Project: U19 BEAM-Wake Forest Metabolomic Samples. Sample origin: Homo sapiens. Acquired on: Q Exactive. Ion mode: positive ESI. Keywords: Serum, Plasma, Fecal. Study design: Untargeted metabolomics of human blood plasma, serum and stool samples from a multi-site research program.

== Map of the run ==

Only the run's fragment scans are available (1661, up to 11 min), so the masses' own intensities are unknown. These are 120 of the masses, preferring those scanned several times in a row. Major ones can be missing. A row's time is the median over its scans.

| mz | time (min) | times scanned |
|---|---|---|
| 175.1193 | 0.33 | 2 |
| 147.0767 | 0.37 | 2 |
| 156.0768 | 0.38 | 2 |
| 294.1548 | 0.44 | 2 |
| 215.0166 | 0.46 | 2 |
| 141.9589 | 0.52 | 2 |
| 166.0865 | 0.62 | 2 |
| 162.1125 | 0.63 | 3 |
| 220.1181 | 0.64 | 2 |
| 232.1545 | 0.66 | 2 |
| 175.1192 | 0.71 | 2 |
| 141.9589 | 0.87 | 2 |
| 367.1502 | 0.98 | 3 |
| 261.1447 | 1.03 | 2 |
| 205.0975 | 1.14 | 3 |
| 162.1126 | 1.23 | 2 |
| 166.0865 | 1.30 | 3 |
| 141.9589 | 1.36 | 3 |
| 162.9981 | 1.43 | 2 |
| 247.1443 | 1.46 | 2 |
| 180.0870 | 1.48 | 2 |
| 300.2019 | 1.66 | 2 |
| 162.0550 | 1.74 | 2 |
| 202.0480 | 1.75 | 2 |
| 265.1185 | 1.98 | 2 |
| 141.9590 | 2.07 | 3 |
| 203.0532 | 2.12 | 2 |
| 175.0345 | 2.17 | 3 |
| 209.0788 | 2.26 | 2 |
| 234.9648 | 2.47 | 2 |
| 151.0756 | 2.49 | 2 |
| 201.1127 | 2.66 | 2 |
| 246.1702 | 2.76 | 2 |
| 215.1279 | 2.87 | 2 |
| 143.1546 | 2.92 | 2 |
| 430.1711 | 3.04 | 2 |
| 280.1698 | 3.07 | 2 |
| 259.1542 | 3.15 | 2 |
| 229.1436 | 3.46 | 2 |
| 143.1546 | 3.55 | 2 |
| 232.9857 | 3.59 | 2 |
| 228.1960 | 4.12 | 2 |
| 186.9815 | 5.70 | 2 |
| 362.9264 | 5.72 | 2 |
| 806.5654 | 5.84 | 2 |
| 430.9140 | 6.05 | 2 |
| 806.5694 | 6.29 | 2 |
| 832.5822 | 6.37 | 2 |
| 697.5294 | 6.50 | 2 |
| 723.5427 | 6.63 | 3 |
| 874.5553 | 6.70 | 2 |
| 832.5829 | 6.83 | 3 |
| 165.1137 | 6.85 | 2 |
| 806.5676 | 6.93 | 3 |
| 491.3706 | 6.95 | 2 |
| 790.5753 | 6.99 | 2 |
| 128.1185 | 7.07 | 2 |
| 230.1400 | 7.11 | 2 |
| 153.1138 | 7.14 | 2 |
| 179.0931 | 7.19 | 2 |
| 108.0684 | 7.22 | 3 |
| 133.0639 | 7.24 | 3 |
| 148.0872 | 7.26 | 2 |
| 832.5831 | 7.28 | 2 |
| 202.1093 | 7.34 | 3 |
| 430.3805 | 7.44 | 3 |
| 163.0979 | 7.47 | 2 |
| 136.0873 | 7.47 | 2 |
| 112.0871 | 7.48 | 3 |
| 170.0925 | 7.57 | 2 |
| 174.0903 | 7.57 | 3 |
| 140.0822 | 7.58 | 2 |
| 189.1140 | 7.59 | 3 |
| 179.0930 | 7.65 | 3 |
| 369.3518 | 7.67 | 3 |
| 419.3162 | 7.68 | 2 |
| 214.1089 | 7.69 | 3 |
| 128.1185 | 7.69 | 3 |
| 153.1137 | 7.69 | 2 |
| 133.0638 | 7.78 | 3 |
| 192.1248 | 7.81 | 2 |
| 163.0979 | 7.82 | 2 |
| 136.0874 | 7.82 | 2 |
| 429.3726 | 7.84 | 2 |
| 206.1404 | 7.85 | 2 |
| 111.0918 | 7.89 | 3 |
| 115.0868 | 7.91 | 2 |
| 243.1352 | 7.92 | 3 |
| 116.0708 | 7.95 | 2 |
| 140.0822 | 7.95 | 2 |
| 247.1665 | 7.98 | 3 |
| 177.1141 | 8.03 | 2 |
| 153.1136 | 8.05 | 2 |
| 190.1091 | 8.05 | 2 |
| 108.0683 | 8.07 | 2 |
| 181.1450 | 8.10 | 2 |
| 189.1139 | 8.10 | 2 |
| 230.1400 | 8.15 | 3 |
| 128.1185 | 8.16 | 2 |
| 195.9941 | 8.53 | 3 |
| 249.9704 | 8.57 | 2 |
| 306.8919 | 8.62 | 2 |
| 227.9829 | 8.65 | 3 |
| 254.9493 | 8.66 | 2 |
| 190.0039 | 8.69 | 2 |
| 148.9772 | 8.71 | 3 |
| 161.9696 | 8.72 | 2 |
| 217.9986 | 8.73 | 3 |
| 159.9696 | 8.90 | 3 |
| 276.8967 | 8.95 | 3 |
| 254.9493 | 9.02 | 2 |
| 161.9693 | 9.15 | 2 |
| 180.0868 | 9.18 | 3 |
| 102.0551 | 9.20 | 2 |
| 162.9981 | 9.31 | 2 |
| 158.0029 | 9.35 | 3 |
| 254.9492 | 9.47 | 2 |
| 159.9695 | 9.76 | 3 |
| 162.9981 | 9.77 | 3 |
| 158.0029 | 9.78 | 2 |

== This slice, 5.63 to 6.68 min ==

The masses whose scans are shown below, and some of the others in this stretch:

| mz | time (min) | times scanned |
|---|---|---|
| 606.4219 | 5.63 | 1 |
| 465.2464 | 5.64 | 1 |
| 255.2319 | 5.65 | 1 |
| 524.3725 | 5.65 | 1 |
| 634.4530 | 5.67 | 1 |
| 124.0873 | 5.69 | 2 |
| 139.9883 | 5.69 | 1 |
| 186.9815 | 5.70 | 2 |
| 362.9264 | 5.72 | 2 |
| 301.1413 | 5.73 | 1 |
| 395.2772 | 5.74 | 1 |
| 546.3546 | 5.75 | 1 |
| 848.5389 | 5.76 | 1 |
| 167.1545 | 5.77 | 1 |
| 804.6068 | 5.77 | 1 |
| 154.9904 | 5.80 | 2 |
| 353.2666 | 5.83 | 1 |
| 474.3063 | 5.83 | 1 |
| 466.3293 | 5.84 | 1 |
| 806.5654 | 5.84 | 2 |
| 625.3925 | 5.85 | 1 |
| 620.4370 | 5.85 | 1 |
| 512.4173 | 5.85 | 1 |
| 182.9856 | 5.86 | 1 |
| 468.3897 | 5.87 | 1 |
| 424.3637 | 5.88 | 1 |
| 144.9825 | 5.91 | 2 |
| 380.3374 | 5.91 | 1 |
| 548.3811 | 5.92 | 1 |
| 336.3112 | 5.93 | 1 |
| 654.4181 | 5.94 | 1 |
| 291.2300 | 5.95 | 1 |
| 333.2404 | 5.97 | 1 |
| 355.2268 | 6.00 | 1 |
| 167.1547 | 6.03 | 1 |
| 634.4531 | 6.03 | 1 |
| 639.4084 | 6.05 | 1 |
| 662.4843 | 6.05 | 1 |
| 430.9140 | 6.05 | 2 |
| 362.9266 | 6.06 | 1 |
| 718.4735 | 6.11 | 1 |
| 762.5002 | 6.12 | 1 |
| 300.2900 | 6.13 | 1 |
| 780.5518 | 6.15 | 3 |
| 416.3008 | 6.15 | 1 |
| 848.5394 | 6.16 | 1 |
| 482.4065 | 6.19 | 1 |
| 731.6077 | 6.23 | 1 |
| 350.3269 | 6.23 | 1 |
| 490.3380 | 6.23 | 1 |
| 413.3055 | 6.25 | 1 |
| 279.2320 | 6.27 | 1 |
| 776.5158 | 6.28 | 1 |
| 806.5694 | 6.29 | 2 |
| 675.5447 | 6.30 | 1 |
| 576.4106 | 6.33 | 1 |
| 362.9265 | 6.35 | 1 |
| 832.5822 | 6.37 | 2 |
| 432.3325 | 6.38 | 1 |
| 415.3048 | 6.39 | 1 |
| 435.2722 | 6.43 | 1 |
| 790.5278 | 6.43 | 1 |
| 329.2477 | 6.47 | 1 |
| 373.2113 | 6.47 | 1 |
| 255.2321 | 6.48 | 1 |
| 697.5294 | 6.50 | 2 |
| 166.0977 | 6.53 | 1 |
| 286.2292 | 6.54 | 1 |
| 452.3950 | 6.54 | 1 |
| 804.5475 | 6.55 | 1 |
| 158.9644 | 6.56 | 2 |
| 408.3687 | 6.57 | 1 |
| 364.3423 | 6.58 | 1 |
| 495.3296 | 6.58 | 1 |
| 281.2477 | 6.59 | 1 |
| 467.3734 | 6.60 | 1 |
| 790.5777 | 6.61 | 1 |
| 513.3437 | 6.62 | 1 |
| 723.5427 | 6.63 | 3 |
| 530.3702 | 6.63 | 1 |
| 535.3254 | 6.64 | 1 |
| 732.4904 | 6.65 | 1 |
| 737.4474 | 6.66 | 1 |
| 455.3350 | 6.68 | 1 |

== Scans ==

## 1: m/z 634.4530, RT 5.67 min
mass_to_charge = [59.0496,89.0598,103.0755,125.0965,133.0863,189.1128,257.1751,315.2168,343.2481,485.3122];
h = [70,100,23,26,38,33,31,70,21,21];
Likely formula C33H60O10 ([M+NH4]+, ion C33H64NO10+).
Peak formulas, by exact mass: 59.0496 = C3H7O+ | 89.0598 = C4H9O2+ | 103.0755 = C5H11O2+ | 125.0965 = C8H13O+ | 133.0863 = C6H13O3+ | 189.1128 = C9H17O4+ | 257.1751 = C14H25O4+ | 315.2168 = C17H31O5+ | 343.2481 = C19H35O5+

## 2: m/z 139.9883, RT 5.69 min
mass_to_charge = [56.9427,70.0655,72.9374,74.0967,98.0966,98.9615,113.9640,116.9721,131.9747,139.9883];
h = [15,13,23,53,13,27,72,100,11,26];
Reads as inorganic or metal-containing ion.

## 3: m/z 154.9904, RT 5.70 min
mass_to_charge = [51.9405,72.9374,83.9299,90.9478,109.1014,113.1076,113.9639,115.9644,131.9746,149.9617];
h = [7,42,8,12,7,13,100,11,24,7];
Reads as iron adduct ion (FeC4H7N2O+).

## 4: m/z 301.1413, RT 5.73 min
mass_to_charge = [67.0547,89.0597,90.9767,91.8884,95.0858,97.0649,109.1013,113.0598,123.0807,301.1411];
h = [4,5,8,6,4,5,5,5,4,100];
Tentative composition C16H22NaO4+. This scan alone may not settle the call.
Peak formulas, by exact mass: 67.0547 = C5H7+ | 95.0858 = C7H11+ | 97.0649 = C6H9O+ | 109.1013 = C8H13+ | 113.0598 = C6H9O2+ | 123.0807 = C8H11O+ | 301.1411 = C16H22NaO4+ (precursor)

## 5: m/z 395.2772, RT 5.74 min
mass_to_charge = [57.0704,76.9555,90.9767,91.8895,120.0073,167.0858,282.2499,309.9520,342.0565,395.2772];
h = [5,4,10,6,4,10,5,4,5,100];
Tentative composition C21H40NaO5+. Another ion of the same compound would help confirm this.

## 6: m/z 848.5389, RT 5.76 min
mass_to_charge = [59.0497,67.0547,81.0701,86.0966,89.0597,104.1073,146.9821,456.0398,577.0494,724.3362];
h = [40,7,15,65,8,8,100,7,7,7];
Tentative composition C45H80NNaO10P+. Another ion of the same compound would help confirm this.
Peak formulas, by exact mass: 59.0497 = C3H7O+ | 67.0547 = C5H7+ | 81.0701 = C6H9+ | 86.0966 = C5H12N+ | 104.1073 = C5H14NO+ | 146.9821 = C2H5NaO4P+

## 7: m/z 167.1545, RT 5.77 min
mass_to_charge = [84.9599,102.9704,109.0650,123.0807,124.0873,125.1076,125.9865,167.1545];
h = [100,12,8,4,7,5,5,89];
Tentative composition C10H19N2+. The call may need more than this one scan. Some main peaks are unassigned, so the spectrum may be mixed.

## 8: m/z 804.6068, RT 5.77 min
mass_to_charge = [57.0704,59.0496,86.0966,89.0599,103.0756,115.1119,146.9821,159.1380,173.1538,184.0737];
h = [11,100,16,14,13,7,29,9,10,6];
Fragments with one fitting formula: 173.1538 C10H21O2+, 159.1380 C9H19O2+, 115.1119 C7H15O+, 103.0756 C5H11O2+, 89.0599 C4H9O2+, 86.0966 C5H12N+, 59.0496 C3H7O+, 57.0704 C4H9+. No formula scored well. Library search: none.

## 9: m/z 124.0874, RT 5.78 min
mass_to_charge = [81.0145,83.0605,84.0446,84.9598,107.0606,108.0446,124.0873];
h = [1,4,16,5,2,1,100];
Tentative composition C6H10N3+.

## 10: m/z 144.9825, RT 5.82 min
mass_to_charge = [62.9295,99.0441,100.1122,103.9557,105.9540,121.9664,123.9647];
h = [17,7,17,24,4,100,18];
Reads as inorganic or metal-containing ion.

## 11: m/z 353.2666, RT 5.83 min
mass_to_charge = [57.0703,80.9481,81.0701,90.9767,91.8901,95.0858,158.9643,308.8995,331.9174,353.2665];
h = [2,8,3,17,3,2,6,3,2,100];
Ion formula C19H38NaO4+; adduct and structure open. Another ion of the same compound would help confirm this.

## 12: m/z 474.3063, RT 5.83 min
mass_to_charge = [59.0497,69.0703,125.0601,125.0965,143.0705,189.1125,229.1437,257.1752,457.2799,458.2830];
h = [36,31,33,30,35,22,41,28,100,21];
[M+NH4]+ of C24H40O8; a weak lead is 1,8,15,22-tetraoxacyclooctacosane-2,9,16,23-tetrone, O=C1CCCCCOC(=O)CCCCCOC(=O)CCCCCOC(=O)CCCCCO1 or something close to it.
Peak formulas, by exact mass: 59.0497 = C3H7O+ | 69.0703 = C5H9+ | 125.0601 = C7H9O2+ | 125.0965 = C8H13O+ | 143.0705 = C7H11O3+ | 189.1125 = C9H17O4+ | 229.1437 = C12H21O4+ | 257.1752 = C14H25O4+ | 457.2799 = C24H41O8+

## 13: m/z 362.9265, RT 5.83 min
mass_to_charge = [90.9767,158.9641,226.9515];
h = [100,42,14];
Reads as salt cluster ion.

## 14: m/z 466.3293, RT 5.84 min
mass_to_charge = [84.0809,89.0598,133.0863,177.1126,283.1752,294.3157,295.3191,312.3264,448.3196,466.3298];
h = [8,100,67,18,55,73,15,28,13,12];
Tentatively the lipid LPE O-18:1 (C23H48NO6P, [M+H]+).
Peak formulas, by exact mass: 84.0809 = C5H10N+ | 294.3157 = C20H40N+ | 312.3264 = C20H42NO+ | 448.3196 = C23H47NO5P+ | 466.3298 = C23H49NO6P+ (precursor)

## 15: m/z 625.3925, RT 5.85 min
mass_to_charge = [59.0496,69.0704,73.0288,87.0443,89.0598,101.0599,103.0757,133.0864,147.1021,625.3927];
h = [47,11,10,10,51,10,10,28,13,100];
Likely formula C32H58O10 ([M+Na]+, ion C32H58NaO10+). Another ion of the same compound would help confirm this.
Peak formulas, by exact mass: 59.0496 = C3H7O+ | 69.0704 = C5H9+ | 73.0288 = C3H5O2+ | 87.0443 = C4H7O2+ | 89.0598 = C4H9O2+ | 101.0599 = C5H9O2+ | 103.0757 = C5H11O2+ | 133.0864 = C6H13O3+ | 147.1021 = C7H15O3+ | 625.3927 = C32H58NaO10+ (precursor)

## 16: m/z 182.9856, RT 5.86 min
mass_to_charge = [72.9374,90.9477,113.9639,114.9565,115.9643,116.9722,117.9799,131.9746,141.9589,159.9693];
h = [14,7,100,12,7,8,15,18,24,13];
Reads as inorganic or metal-containing ion.

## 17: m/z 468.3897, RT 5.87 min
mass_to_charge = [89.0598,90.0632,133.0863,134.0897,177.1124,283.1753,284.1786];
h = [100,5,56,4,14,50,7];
Likely formula C24H50O7 ([M+NH4]+, ion C24H54NO7+). Likely class: Organooxygen compounds.
Peak formulas, by exact mass: 283.1753 = C12H27O7+
Possible structures for C24H50O7 [M+NH4]+ (probability): Hexaethylene glycol monododecyl ether, CCCCCCCCCCCCOCCOCCOCCOCCOCCOCCO: 0.15 | CCCCCCCCCCC(C)OCCOCCOCCOCCOCCOCCO (in silico): 0.05 | CCCCCCCC(CCCC)OCCOCCOCCOCCOCCOCCO: 0.04 | not listed: 0.76

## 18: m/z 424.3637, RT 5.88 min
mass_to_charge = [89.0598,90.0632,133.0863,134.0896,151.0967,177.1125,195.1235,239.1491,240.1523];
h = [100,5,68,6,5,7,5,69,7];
[M+NH4]+ of C22H46O6; probably Laureth-5, CCCCCCCCCCCCOCCOCCOCCOCCOCCO or a near isomer. Likely class: Organooxygen compounds.
Peak formulas, by exact mass: 151.0967 = C6H15O4+ | 195.1235 = C8H19O5+ | 239.1491 = C10H23O6+
Possible structures for C22H46O6 [M+NH4]+ (probability): Laureth-5, CCCCCCCCCCCCOCCOCCOCCOCCOCCO: 0.49 | CCCCCCCCCCC(C)OCCOCCOCCOCCOCCO: 0.17 | CCCCCCCCCC(CC)OCCOCCOCCOCCOCCO: 0.09 | CCCCCCCC(CCCC)OCCOCCOCCOCCOCCO: 0.04 | not listed: 0.21

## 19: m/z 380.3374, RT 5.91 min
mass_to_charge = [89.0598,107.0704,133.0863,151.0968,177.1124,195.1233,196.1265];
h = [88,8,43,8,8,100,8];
[M+NH4]+ of C20H42O5; a weak lead is 3,6,9,12-Tetraoxatetracosan-1-ol, CCCCCCCCCCCCOCCOCCOCCOCCO or something close to it. Likely class: Organooxygen compounds.
Peak formulas, by exact mass: 107.0704 = C4H11O3+ | 151.0968 = C6H15O4+ | 195.1233 = C8H19O5+

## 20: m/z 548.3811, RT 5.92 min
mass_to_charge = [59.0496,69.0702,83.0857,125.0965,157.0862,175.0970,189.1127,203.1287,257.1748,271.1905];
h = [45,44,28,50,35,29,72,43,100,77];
Likely formula C28H50O9 ([M+NH4]+, ion C28H54NO9+).
Peak formulas, by exact mass: 59.0496 = C3H7O+ | 69.0702 = C5H9+ | 83.0857 = C6H11+ | 125.0965 = C8H13O+ | 157.0862 = C8H13O3+ | 175.0970 = C8H15O4+ | 189.1127 = C9H17O4+ | 203.1287 = C10H19O4+ | 257.1748 = C14H25O4+ | 271.1905 = C15H27O4+

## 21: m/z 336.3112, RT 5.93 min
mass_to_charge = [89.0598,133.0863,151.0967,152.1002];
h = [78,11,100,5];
[M+NH4]+ of C18H38O4; probably Triethylene Glycol Monododecyl Ether, CCCCCCCCCCCCOCCOCCOCCO or a near isomer. Likely class: Organooxygen compounds.
Peak formulas, by exact mass: 151.0967 = C6H15O4+

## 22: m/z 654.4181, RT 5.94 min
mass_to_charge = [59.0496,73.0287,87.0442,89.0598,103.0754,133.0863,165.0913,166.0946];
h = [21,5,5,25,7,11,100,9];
Fragments with one fitting formula: 165.0913 C10H13O2+, 133.0863 C6H13O3+, 103.0754 C5H11O2+, 89.0598 C4H9O2+, 87.0442 C4H7O2+, 73.0287 C3H5O2+, 59.0496 C3H7O+. Often a marker: 89.0598 (polyethylene glycol unit); isomers are possible. No formula scored well. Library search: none.

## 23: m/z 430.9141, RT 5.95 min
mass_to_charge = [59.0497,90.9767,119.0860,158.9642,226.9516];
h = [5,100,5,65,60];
Reads as salt cluster ion.

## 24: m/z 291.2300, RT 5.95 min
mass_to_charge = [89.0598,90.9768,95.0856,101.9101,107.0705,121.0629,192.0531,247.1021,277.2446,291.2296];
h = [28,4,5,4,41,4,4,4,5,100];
Ion formula C17H32NaO2+; adduct and structure open. Another ion of the same compound would help confirm this.

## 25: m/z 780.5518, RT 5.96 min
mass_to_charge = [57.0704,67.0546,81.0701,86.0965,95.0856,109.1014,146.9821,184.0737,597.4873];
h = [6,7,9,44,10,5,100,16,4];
Likely formula C42H80NO8P ([M+Na]+, ion C42H80NNaO8P+). Likely class: Glycerophospholipids.
Peak formulas, by exact mass: 57.0704 = C4H9+ | 67.0546 = C5H7+ | 81.0701 = C6H9+ | 86.0965 = C5H12N+ | 95.0856 = C7H11+ | 109.1014 = C8H13+ | 146.9821 = C2H5NaO4P+

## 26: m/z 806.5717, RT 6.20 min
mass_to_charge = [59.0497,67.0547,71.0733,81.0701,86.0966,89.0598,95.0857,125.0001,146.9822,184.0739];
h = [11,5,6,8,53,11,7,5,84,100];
Probably PC 38:6, C46H80NO8P, as [M+H]+.
Peak formulas, by exact mass: 59.0497 = C3H7O+ | 67.0547 = C5H7+ | 81.0701 = C6H9+ | 86.0966 = C5H12N+ | 95.0857 = C7H11+ | 125.0001 = C2H6O4P+ | 184.0739 = C5H15NO4P+

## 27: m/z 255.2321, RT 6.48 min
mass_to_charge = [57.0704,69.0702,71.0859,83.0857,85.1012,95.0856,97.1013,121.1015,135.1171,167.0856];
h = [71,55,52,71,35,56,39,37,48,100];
Ion formula C16H31O2+; adduct and structure open.
Peak formulas, by exact mass: 57.0704 = C4H9+ | 69.0702 = C5H9+ | 71.0859 = C5H11+ | 83.0857 = C6H11+ | 85.1012 = C6H13+ | 95.0856 = C7H11+ | 97.1013 = C7H13+ | 121.1015 = C9H13+ | 135.1171 = C10H15+

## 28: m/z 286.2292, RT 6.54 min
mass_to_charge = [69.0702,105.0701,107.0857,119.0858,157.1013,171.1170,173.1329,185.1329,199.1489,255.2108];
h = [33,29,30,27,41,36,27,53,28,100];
Fragments with one fitting formula: 173.1329 C13H17+, 171.1170 C13H15+, 157.1013 C12H13+, 119.0858 C9H11+, 107.0857 C8H11+, 105.0701 C8H9+, 69.0702 C5H9+. No formula scored well. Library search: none.

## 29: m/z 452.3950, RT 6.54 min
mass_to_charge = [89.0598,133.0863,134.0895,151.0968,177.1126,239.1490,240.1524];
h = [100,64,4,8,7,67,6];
[M+NH4]+ of C24H50O6; probably CCCCCCCCCCCCCCOCCOCCOCCOCCOCCO or a near isomer. Likely class: Organooxygen compounds.
Peak formulas, by exact mass: 151.0968 = C6H15O4+ | 239.1490 = C10H23O6+

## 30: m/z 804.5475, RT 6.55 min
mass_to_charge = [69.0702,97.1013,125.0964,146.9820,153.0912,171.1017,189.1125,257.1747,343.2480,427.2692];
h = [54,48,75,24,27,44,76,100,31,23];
Likely formula C42H74O13 ([M+NH4]+, ion C42H78NO13+).
Peak formulas, by exact mass: 69.0702 = C5H9+ | 97.1013 = C7H13+ | 125.0964 = C8H13O+ | 153.0912 = C9H13O2+ | 171.1017 = C9H15O3+ | 189.1125 = C9H17O4+ | 257.1747 = C14H25O4+ | 343.2480 = C19H35O5+ | 427.2692 = C23H39O7+

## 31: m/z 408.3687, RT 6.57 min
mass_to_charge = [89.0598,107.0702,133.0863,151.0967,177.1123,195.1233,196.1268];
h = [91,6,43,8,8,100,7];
[M+NH4]+ of C22H46O5; a weak lead is 2-[2-[2-(2-tetradecoxyethoxy)ethoxy]ethoxy]ethanol, CCCCCCCCCCCCCCOCCOCCOCCOCCO or something close to it. Likely class: Organooxygen compounds.
Peak formulas, by exact mass: 107.0702 = C4H11O3+ | 151.0967 = C6H15O4+ | 195.1233 = C8H19O5+

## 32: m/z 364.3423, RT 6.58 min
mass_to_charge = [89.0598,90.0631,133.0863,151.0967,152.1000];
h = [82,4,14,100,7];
[M+NH4]+ of C20H42O4; a weak lead is 2-[2-(2-tetradecoxyethoxy)ethoxy]ethanol, CCCCCCCCCCCCCCOCCOCCOCCO or something close to it. Likely class: Organooxygen compounds.
Peak formulas, by exact mass: 151.0967 = C6H15O4+

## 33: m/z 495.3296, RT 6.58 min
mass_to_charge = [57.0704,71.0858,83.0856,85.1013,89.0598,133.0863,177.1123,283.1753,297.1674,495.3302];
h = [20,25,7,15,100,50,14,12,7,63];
Tentative composition C26H48NaO7+.
Peak formulas, by exact mass: 57.0704 = C4H9+ | 71.0858 = C5H11+ | 83.0856 = C6H11+ | 85.1013 = C6H13+ | 283.1753 = C12H27O7+ | 297.1674 = C14H26NaO5+ | 495.3302 = C26H48NaO7+ (precursor)

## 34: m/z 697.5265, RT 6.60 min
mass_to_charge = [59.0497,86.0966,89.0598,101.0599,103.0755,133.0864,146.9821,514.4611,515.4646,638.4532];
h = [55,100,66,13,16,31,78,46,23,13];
Lipid SM 32:1;O2 (C37H75N2O6P, [M+Na]+); chains and positions are not fixed. This scan alone may not settle the call.
Peak formulas, by exact mass: 59.0497 = C3H7O+ | 86.0966 = C5H12N+ | 101.0599 = C5H9O2+ | 103.0755 = C5H11O2+ | 146.9821 = C2H5NaO4P+ | 514.4611 = C32H61NNaO2+ | 638.4532 = C34H66NNaO6P+

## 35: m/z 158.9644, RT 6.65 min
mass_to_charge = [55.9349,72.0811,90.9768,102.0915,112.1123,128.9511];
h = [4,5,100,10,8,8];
Reads as salt cluster ion. This scan alone may not settle the call.

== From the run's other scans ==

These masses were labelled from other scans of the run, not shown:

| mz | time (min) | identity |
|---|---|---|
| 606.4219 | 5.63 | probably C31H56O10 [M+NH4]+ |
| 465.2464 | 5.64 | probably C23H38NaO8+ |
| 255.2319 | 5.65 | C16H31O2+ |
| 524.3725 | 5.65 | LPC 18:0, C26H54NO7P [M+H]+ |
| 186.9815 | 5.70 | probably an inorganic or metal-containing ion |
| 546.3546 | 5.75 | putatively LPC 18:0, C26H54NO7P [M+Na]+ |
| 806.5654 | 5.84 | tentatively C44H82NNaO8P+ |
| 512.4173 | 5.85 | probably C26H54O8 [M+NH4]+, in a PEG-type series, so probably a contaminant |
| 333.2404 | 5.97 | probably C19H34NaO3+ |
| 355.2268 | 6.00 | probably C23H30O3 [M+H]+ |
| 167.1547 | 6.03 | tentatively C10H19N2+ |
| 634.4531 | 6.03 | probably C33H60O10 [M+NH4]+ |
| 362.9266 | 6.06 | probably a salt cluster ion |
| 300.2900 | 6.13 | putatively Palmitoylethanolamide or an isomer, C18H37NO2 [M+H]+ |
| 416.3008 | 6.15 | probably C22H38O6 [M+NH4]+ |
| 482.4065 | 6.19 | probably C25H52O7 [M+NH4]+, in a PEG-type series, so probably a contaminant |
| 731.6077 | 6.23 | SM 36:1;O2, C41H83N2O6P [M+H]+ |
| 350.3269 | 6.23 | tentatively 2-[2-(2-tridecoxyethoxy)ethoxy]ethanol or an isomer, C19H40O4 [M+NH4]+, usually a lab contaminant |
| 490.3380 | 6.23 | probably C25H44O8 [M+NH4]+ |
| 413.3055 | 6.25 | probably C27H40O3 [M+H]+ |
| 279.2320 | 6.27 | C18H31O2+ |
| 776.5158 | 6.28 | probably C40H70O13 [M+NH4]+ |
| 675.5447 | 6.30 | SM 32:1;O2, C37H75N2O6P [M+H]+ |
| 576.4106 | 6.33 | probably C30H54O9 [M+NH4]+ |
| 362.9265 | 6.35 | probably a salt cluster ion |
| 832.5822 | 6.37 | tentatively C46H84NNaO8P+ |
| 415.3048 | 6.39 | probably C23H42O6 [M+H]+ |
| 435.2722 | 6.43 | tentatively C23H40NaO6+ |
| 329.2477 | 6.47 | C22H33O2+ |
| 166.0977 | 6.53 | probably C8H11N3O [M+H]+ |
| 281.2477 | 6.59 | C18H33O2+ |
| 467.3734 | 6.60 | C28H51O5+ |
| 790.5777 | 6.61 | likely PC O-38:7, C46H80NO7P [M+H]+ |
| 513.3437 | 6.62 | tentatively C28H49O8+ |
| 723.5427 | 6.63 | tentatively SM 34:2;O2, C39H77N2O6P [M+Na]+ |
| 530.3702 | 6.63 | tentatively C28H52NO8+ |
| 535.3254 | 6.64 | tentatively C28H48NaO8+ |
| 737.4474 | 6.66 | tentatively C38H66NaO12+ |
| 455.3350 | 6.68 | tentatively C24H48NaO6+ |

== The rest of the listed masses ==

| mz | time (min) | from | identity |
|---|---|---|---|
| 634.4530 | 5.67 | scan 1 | probably C33H60O10 [M+NH4]+ |
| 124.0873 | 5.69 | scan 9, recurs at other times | tentatively C6H10N3+ (perhaps background, or a peak's tail) |
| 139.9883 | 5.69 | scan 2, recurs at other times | probably an inorganic or metal-containing ion (perhaps background, or a peak's tail) |
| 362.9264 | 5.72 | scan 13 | probably a salt cluster ion |
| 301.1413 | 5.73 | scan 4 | tentatively C16H22NaO4+ |
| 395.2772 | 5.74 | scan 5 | tentatively C21H40NaO5+ |
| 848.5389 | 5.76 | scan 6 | tentatively C45H80NNaO10P+ |
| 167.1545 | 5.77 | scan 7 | tentatively C10H19N2+ (the spectrum may be mixed) |
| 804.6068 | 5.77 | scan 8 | unknown |
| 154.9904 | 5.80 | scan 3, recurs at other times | probably an iron adduct ion (perhaps background, or a peak's tail) |
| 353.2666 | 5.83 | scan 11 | probably C19H38NaO4+ |
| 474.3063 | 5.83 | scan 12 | tentatively 1,8,15,22-tetraoxacyclooctacosane-2,9,16,23-tetrone or an isomer, C24H40O8 [M+NH4]+, usually a lab contaminant |
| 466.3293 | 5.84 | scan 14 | tentatively LPE O-18:1, C23H48NO6P [M+H]+ |
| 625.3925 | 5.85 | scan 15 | probably C32H58O10 [M+Na]+ |
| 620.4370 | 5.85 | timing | probably [M+NH4]+ of the molecule that gives 625.3925 (C32H58O10) |
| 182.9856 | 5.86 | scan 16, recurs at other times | probably an inorganic or metal-containing ion (perhaps background, or a peak's tail) |
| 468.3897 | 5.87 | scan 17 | probably C24H50O7 [M+NH4]+, in a PEG-type series, so probably a contaminant |
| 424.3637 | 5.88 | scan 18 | likely Laureth-5 or an isomer, C22H46O6 [M+NH4]+, usually a lab contaminant |
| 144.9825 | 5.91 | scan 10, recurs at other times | probably an inorganic or metal-containing ion (perhaps background, or a peak's tail) |
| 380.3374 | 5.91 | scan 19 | tentatively 3,6,9,12-Tetraoxatetracosan-1-ol or an isomer, C20H42O5 [M+NH4]+, usually a lab contaminant |
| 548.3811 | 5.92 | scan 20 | probably C28H50O9 [M+NH4]+ |
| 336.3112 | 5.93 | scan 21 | likely Triethylene Glycol Monododecyl Ether or an isomer, C18H38O4 [M+NH4]+, usually a lab contaminant |
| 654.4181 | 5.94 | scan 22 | unknown |
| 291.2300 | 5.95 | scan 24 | probably C17H32NaO2+ |
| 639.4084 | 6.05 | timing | probably [M+Na]+ of the molecule that gives 634.4531 (C33H60O10) |
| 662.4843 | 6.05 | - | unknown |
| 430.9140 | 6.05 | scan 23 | probably a salt cluster ion |
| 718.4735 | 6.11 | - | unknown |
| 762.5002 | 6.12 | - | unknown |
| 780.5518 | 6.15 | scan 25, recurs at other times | probably C42H80NO8P [M+Na]+ (perhaps background, or a peak's tail) |
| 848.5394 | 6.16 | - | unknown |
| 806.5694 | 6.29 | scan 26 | likely PC 38:6, C46H80NO8P [M+H]+ |
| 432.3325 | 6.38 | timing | probably [M+NH4]+ of the molecule that gives 415.3048 (C23H42O6) |
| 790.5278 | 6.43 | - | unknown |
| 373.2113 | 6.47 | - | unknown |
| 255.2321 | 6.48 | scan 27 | C16H31O2+ |
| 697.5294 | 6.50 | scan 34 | likely SM 32:1;O2, C37H75N2O6P [M+Na]+ |
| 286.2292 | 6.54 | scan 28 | unknown |
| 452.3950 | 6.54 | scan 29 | likely CCCCCCCCCCCCCCOCCOCCOCCOCCOCCO or an isomer, C24H50O6 [M+NH4]+, usually a lab contaminant |
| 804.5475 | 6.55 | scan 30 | probably C42H74O13 [M+NH4]+ |
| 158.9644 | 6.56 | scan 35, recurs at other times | probably a salt cluster ion (perhaps background, or a peak's tail) |
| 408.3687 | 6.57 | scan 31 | tentatively 2-[2-[2-(2-tetradecoxyethoxy)ethoxy]ethoxy]ethanol or an isomer, C22H46O5 [M+NH4]+, usually a lab contaminant |
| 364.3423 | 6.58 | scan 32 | tentatively 2-[2-(2-tetradecoxyethoxy)ethoxy]ethanol or an isomer, C20H42O4 [M+NH4]+, usually a lab contaminant |
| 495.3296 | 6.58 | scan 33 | tentatively C26H48NaO7+ |
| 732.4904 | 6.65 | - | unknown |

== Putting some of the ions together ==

- At 5.85 min, 2 masses probably come from one molecule, C32H58O10: 625.3925 [M+Na]+ and 620.4370 [M+NH4]+.
- At 6.03 min, 2 masses probably come from one molecule, C33H60O10: 634.4531 [M+NH4]+ and 639.4084 [M+Na]+.
- At 6.39 min, 2 masses probably come from one molecule, C23H42O6: 415.3048 [M+H]+ and 432.3325 [M+NH4]+.